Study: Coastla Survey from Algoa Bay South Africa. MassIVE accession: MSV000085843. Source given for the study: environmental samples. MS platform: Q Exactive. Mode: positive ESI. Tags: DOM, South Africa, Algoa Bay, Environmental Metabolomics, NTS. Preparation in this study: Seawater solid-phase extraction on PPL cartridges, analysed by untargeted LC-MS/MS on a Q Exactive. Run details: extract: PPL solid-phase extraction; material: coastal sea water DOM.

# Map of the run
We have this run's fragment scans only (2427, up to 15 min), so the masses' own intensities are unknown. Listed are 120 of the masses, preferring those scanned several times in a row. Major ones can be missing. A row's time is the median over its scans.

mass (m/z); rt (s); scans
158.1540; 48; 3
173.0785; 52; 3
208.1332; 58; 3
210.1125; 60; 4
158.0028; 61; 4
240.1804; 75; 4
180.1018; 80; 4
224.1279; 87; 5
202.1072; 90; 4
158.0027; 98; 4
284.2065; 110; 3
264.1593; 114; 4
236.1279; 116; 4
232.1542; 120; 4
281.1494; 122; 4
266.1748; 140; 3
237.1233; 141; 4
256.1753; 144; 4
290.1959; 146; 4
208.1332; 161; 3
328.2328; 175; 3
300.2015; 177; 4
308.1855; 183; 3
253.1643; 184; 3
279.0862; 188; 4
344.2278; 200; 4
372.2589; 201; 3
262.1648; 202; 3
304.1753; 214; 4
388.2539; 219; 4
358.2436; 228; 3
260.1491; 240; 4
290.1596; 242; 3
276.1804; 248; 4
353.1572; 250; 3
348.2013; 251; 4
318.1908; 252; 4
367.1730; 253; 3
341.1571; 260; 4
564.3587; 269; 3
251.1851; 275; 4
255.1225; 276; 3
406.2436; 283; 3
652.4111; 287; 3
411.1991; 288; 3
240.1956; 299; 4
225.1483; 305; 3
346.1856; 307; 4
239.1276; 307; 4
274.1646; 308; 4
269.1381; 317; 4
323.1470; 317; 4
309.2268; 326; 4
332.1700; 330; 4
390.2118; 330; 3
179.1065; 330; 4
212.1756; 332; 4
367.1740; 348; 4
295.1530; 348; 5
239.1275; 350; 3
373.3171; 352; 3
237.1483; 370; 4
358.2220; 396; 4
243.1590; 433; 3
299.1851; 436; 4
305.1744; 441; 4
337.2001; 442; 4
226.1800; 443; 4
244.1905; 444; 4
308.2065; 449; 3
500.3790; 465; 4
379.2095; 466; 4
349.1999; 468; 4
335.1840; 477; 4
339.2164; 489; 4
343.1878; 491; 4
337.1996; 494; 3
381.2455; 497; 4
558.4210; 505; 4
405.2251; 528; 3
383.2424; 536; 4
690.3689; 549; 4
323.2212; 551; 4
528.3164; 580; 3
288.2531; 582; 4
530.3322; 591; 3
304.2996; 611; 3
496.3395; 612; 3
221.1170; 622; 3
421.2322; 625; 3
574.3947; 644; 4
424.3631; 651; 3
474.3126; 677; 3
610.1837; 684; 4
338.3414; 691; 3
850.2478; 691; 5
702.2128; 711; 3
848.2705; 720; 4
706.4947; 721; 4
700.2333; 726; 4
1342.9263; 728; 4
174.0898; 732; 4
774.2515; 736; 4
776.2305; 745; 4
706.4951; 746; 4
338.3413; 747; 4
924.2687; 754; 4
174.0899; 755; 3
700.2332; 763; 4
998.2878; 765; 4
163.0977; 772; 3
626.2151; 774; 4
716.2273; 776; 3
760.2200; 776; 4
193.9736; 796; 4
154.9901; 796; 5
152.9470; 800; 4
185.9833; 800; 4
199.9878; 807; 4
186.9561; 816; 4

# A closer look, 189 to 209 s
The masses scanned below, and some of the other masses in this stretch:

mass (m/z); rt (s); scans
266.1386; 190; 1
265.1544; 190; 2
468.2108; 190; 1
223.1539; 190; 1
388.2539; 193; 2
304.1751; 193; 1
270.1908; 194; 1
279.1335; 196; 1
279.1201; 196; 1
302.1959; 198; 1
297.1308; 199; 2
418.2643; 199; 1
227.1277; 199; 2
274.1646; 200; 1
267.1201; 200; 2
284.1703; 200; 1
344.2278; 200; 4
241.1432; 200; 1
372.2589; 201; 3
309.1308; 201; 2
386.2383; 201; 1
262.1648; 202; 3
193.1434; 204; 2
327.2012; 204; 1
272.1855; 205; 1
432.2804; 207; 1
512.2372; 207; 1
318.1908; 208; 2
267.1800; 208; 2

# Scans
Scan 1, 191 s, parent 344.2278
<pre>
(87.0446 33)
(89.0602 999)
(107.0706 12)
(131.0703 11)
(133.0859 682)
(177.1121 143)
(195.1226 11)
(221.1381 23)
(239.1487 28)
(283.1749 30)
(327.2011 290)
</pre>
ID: Best structure, with high confidence: heptaethylene glycol, OCCOCCOCCOCCOCCOCCOCCO (C14H30O8, [M+NH4]+). Confidence 0.96. Likely class: Organooxygen compounds.
Candidates for C14H30O8 [M+NH4]+, with the chance of each: heptaethylene glycol, OCCOCCOCCOCCOCCOCCOCCO, p=0.96; other, p=0.04
Assigned peaks: 89.0602 = C4H9O2+ (piece *CCOCCO); 133.0859 = C6H13O3+ (piece *CCOCCOCCO); 177.1121 = C8H17O4+ (piece *CCOCCOCCOCCO); 327.2011 = C14H31O8+ (NH3 lost)

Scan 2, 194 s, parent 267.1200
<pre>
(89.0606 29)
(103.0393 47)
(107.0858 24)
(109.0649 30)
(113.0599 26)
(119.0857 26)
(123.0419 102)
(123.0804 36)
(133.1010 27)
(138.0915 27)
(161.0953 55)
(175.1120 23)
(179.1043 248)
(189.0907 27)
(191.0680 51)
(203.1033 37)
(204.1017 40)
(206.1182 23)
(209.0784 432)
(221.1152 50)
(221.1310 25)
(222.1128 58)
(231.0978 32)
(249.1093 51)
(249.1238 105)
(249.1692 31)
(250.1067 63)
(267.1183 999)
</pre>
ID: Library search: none. No confident formula. Losses from the precursor: H2O to 249.1093, CH2O2 to 221.1152. Fragments with one fitting formula: 138.0915 C8H12NO+, 113.0599 C6H9O2+, 109.0649 C7H9O+, 107.0858 C8H11+, 103.0393 C4H7O3+.

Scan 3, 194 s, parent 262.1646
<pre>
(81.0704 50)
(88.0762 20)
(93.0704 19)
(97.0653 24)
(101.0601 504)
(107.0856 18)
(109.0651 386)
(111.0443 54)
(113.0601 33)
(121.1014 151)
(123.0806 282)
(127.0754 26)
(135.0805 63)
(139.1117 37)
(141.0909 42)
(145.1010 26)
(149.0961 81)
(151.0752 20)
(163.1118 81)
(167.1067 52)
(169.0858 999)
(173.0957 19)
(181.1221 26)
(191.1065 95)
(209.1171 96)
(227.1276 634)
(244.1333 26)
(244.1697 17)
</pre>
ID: Composition C12H24NO5+; not identified further. Confidence 1.00.
Assigned peaks: 81.0704 = C6H9+; 101.0601 = C5H9O2+; 109.0651 = C7H9O+; 111.0443 = C6H7O2+; 135.0805 = C9H11O+; 141.0909 = C8H13O2+; 149.0961 = C10H13O+; 163.1118 = C11H15O+; 167.1067 = C10H15O2+; 169.0858 = C9H13O3+; 191.1065 = C12H15O2+; 209.1171 = C12H17O3+ (2 H2O + NH3 lost); 227.1276 = C12H19O4+ (H2O + NH3 lost)

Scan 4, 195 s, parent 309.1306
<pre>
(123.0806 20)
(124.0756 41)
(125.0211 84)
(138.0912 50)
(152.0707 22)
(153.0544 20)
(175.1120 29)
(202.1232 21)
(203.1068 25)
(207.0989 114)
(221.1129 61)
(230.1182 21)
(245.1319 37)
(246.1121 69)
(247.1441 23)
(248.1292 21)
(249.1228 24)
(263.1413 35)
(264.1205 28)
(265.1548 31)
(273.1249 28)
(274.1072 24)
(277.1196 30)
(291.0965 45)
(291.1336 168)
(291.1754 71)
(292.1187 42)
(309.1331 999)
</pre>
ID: Composition C14H22NaO6+; not identified further. This ion alone may not settle the call.

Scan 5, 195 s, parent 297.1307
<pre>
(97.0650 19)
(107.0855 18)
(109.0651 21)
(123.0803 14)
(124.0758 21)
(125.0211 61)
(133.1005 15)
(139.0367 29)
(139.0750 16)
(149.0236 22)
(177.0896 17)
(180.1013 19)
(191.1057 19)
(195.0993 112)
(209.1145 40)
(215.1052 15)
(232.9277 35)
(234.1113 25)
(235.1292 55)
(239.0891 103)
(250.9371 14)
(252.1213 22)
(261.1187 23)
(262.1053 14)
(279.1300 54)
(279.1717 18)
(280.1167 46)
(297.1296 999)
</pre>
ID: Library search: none. No confident formula. Fragments with one fitting formula: 124.0758 C7H10NO+, 109.0651 C7H9O+, 107.0855 C8H11+, 97.0650 C6H9O+.

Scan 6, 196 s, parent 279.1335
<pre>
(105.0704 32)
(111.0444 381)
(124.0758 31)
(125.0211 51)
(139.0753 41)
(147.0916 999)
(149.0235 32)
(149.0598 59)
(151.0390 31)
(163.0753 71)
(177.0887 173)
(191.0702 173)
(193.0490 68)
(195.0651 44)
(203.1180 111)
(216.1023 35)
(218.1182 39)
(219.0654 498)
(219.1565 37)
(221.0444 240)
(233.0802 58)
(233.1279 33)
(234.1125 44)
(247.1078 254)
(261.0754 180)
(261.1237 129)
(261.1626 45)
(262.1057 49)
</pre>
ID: Composition C14H19N2O4+; not identified further. Confidence 0.99.
Assigned peaks: 111.0444 = C6H7O2+; 139.0753 = C8H11O2+; 147.0916 = C9H11N2+; 149.0598 = C9H9O2+; 163.0753 = C10H11O2+; 191.0702 = C11H11O3+ (C3H8N2O lost); 193.0490 = C10H9O4+ (C4H10N2 lost); 195.0651 = C10H11O4+ (C4H8N2 lost); 203.1180 = C12H15N2O+ (C2H4O3 lost); 219.0654 = C12H11O4+ (C2H8N2 lost); 234.1125 = C13H16NO3+ (CH3NO lost); 247.1078 = C13H15N2O3+ (CH4O lost); 261.1237 = C14H17N2O3+ (H2O lost)

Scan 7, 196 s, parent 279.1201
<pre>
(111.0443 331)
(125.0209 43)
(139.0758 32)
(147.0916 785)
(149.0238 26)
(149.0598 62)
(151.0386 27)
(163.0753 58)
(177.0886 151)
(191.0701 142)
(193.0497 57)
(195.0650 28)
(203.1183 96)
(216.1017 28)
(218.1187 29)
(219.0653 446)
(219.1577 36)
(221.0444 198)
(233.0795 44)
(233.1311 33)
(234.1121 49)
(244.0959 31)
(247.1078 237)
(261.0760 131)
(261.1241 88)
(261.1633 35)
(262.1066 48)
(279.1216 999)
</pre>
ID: Composition C13H20NaO5+; not identified further. This ion alone may not settle the call.

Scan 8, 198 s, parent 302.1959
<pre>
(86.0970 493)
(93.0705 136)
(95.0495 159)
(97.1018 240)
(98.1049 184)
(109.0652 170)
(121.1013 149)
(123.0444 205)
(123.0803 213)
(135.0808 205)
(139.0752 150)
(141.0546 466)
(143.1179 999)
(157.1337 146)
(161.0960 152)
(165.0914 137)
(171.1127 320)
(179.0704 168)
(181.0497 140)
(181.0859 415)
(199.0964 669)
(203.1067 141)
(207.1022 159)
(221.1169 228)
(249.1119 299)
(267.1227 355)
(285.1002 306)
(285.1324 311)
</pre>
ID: Ion formula probably C15H28NO5+. Confidence 0.60.
Assigned peaks: 86.0970 = C5H12N+; 93.0705 = C7H9+; 95.0495 = C6H7O+; 97.1018 = C7H13+; 109.0652 = C7H9O+; 123.0444 = C7H7O2+; 135.0808 = C9H11O+; 139.0752 = C8H11O2+; 141.0546 = C7H9O3+; 161.0960 = C11H13O+; 165.0914 = C10H13O2+; 199.0964 = C10H15O4+; 203.1067 = C13H15O2+; 207.1022 = C12H15O3+; 221.1169 = C13H17O3+

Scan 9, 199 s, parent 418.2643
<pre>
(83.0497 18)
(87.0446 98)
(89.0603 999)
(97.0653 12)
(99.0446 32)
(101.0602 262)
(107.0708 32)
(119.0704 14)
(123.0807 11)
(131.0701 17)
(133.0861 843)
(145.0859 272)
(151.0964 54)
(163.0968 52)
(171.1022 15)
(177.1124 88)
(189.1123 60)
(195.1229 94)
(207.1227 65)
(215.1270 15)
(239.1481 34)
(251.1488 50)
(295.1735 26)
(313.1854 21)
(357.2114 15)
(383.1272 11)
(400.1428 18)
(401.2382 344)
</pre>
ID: Ion C17H40NO10+, likely [M+NH4]+ of C17H36O10; structure open. Confidence 1.00.
Candidates for C17H36O10 [M+NH4]+, with the chance of each: OCCOCCOCCOCCOCCOCC(O)COCCOCCO (in silico), p=0.08; OCCOCCOCCOCCOCC(O)COCCOCCOCCO (in silico), p=0.07; other, p=0.85
Assigned peaks: 87.0446 = C4H7O2+; 89.0603 = C4H9O2+; 101.0602 = C5H9O2+; 133.0861 = C6H13O3+; 145.0859 = C7H13O3+; 151.0964 = C6H15O4+; 163.0968 = C7H15O4+; 177.1124 = C8H17O4+; 189.1123 = C9H17O4+; 195.1229 = C8H19O5+; 207.1227 = C9H19O5+; 401.2382 = C17H37O10+ (NH3 lost)

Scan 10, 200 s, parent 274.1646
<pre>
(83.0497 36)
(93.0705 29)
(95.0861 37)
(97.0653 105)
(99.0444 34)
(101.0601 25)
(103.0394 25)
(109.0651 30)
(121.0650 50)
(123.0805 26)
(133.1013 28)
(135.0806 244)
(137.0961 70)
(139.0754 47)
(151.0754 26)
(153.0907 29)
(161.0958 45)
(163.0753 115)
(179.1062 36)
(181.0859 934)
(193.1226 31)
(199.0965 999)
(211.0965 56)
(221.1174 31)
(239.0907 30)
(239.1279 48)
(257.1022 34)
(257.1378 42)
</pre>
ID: Composition C13H24NO5+; not identified further. Confidence 1.00.
Assigned peaks: 97.0653 = C6H9O+; 121.0650 = C8H9O+; 135.0806 = C9H11O+; 137.0961 = C9H13O+; 139.0754 = C8H11O2+; 161.0958 = C11H13O+; 163.0753 = C10H11O2+; 181.0859 = C10H13O3+; 199.0965 = C10H15O4+ (C3H9NO lost); 211.0965 = C11H15O4+; 239.1279 = C13H19O4+ (H2O + NH3 lost)

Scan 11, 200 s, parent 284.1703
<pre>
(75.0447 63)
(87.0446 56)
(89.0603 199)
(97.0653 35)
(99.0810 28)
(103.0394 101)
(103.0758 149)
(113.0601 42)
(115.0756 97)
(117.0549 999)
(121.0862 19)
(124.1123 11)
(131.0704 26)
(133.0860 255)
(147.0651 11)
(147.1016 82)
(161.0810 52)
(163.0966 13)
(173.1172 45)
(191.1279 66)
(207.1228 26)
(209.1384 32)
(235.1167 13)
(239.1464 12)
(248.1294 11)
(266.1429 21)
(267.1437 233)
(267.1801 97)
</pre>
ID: [M+NH4]+ of C11H22O7; best candidate, uncertain: COC(=O)COCCOCCOCCOCCO. Confidence 0.66.
Candidates for C11H22O7 [M+NH4]+, with the chance of each: COC(=O)COCCOCCOCCOCCO, p=0.66; other, p=0.34
Assigned peaks: 75.0447 = C3H7O2+; 87.0446 = C4H7O2+; 89.0603 = C4H9O2+; 103.0394 = C4H7O3+; 103.0758 = C5H11O2+; 113.0601 = C6H9O2+; 115.0756 = C6H11O2+; 117.0549 = C5H9O3+; 133.0860 = C6H13O3+; 147.1016 = C7H15O3+; 173.1172 = C9H17O3+; 191.1279 = C9H19O4+ (C2H7NO3 lost); 267.1437 = C11H23O7+ (NH3 lost)

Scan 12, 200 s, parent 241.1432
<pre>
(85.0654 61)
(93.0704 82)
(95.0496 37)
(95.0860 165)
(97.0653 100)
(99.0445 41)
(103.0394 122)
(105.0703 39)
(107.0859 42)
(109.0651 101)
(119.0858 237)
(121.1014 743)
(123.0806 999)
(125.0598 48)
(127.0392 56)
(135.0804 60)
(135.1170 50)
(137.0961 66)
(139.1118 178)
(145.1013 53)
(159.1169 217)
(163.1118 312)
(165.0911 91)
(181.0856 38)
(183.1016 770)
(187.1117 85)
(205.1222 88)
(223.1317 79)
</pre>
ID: Ion C13H21O4+, likely [M+H]+ of C13H20O4; structure open. Confidence 0.95.
Assigned peaks: 85.0654 = C5H9O+; 93.0704 = C7H9+; 95.0860 = C7H11+; 97.0653 = C6H9O+; 99.0445 = C5H7O2+; 103.0394 = C4H7O3+; 107.0859 = C8H11+; 109.0651 = C7H9O+; 119.0858 = C9H11+; 125.0598 = C7H9O2+; 127.0392 = C6H7O3+; 135.0804 = C9H11O+; 135.1170 = C10H15+; 137.0961 = C9H13O+; 139.1118 = C9H15O+; 145.1013 = C11H13+; 159.1169 = C12H15+; 163.1118 = C11H15O+ (C2H6O3 lost); 165.0911 = C10H13O2+ (C3H8O2 lost); 183.1016 = C10H15O3+ (C3H6O lost); 187.1117 = C13H15O+ (3 H2O lost); 205.1222 = C13H17O2+ (2 H2O lost)

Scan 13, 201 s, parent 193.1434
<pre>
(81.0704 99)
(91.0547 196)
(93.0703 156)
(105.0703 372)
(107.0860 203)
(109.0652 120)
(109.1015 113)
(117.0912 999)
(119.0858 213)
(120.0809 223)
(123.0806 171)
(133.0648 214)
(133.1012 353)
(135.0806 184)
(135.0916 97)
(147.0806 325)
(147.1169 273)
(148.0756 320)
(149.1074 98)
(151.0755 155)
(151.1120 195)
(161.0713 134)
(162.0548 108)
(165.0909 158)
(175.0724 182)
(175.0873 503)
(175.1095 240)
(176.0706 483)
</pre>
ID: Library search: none. No confident formula. Fragments with one fitting formula: 149.1074 C9H13N2+, 135.0916 C8H11N2+, 120.0809 C8H10N+, 117.0912 C6H13O2+. Possible markers: 120.0809 (phenylalanine immonium).

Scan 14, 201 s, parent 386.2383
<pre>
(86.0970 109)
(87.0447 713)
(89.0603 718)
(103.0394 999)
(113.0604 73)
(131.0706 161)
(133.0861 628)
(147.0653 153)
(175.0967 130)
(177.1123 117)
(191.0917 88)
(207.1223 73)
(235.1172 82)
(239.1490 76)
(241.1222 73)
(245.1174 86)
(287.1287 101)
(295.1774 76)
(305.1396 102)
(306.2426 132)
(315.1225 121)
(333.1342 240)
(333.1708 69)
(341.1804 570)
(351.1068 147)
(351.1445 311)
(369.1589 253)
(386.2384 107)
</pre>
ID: Ion C16H36NO9+, likely [M+NH4]+ of C16H32O9; structure open. Confidence 0.95.
Assigned peaks: 87.0447 = C4H7O2+; 89.0603 = C4H9O2+; 103.0394 = C4H7O3+; 113.0604 = C6H9O2+; 131.0706 = C6H11O3+; 133.0861 = C6H13O3+; 147.0653 = C6H11O4+; 175.0967 = C8H15O4+; 177.1123 = C8H17O4+; 191.0917 = C8H15O5+; 207.1223 = C9H19O5+; 239.1490 = C10H23O6+; 341.1804 = C14H29O9+ (C2H7N lost); 386.2384 = C16H36NO9+ precursor

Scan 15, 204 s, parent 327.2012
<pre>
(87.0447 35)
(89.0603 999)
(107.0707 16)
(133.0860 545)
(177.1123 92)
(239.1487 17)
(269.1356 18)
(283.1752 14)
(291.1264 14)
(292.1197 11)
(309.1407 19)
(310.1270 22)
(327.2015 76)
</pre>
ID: This mass peaks at the same time as that of scan 1, and together they fit one molecule, C14H30O8, as [M+NH4]+ there and [M+H]+ here. That would make the ion C14H31O8+.
Assigned peaks: 89.0603 = C4H9O2+; 133.0860 = C6H13O3+; 177.1123 = C8H17O4+; 327.2015 = C14H31O8+ precursor

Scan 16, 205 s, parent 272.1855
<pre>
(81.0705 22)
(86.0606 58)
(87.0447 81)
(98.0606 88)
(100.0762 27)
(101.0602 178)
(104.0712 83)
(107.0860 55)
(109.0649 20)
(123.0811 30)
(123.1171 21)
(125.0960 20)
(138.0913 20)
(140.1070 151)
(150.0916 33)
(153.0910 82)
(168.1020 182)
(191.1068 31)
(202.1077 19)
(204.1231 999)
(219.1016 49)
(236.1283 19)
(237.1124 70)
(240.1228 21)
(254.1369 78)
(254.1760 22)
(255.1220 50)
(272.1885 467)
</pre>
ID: Ion formula probably C14H26NO4+. Confidence 0.80.
Assigned peaks: 86.0606 = C4H8NO+; 87.0447 = C4H7O2+; 98.0606 = C5H8NO+; 101.0602 = C5H9O2+; 104.0712 = C4H10NO2+; 107.0860 = C8H11+; 140.1070 = C8H14NO+; 153.0910 = C9H13O2+; 168.1020 = C9H14NO2+; 204.1231 = C9H18NO4+ (C5H8 lost); 272.1885 = C14H26NO4+ precursor

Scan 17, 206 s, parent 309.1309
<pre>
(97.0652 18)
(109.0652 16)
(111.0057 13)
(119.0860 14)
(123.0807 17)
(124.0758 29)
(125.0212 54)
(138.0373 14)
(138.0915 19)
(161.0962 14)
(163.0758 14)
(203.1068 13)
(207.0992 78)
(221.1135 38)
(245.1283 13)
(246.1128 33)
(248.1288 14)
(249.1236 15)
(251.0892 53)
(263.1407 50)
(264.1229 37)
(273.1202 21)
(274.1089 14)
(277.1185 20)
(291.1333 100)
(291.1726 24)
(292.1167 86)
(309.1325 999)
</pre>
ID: Composition C14H22NaO6+; not identified further. This ion alone may not settle the call.

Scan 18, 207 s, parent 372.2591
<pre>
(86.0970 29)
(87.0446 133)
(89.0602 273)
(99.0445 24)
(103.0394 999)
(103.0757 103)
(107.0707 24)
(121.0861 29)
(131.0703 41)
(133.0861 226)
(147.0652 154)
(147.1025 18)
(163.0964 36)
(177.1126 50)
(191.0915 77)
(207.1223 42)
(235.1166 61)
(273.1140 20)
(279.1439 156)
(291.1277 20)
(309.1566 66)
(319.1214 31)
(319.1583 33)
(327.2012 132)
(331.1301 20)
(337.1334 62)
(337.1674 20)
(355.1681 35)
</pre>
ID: Ion C16H38NO8+, likely [M+NH4]+ of C16H34O8; structure open. Confidence 0.81.
Candidates for C16H34O8 [M+NH4]+, with the chance of each: CCOCCOCCOCCOCCOCCOCCOCCO, p=0.13; other, p=0.87
Assigned peaks: 87.0446 = C4H7O2+; 89.0602 = C4H9O2+; 103.0394 = C4H7O3+; 103.0757 = C5H11O2+; 131.0703 = C6H11O3+; 133.0861 = C6H13O3+; 147.0652 = C6H11O4+; 177.1126 = C8H17O4+; 191.0915 = C8H15O5+; 327.2012 = C14H31O8+ (C2H7N lost)

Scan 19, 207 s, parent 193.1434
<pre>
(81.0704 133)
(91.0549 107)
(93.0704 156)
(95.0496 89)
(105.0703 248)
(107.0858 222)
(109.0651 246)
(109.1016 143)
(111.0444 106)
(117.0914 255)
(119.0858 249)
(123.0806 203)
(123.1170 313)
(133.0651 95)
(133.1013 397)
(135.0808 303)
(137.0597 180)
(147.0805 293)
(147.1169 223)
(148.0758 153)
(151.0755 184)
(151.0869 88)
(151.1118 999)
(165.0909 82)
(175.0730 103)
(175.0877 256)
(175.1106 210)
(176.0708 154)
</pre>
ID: Ion C9H21O4+, likely [M+H]+ of C9H20O4; structure open. Much of the strong signal is not assigned to this ion.

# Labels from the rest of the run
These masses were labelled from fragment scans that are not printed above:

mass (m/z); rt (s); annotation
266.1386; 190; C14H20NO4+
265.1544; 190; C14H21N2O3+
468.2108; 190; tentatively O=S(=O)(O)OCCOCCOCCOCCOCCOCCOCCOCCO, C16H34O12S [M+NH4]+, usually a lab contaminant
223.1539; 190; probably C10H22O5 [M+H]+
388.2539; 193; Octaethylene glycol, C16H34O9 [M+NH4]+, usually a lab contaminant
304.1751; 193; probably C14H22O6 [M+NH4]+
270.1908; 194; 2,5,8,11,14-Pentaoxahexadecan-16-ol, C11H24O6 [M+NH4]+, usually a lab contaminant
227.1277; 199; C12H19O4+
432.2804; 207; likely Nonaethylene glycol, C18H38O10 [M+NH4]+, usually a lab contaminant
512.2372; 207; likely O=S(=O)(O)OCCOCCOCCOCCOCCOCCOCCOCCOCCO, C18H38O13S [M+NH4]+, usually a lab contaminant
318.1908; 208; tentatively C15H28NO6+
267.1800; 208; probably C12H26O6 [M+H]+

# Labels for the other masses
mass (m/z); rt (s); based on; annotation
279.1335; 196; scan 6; C14H19N2O4+
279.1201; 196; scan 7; probably C13H20NaO5+
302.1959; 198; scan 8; tentatively C15H28NO5+
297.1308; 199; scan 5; unassigned
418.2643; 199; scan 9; probably C17H36O10 [M+NH4]+
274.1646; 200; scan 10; C13H24NO5+
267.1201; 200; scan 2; unassigned
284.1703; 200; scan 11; tentatively COC(=O)COCCOCCOCCOCCO, C11H22O7 [M+NH4]+, usually a lab contaminant
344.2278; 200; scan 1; heptaethylene glycol, C14H30O8 [M+NH4]+, usually a lab contaminant
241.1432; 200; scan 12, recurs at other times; probably C13H20O4 [M+H]+ (perhaps background, or a peak's tail)
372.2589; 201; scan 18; probably C16H34O8 [M+NH4]+, in a PEG-type series, so probably a contaminant
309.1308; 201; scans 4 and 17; probably C14H22NaO6+
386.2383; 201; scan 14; probably C16H32O9 [M+NH4]+
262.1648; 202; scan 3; C12H24NO5+
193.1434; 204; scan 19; probably C9H20O4 [M+H]+ (the spectrum may be mixed)
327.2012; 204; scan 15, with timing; probably [M+H]+ of the molecule that gives 344.2278 (heptaethylene glycol), usually a lab contaminant
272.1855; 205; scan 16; tentatively C14H26NO4+

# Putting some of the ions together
- At 200 s, 2 masses probably come from one molecule, heptaethylene glycol (C14H30O8), usually a lab contaminant: 344.2278 [M+NH4]+ and 327.2012 [M+H]+.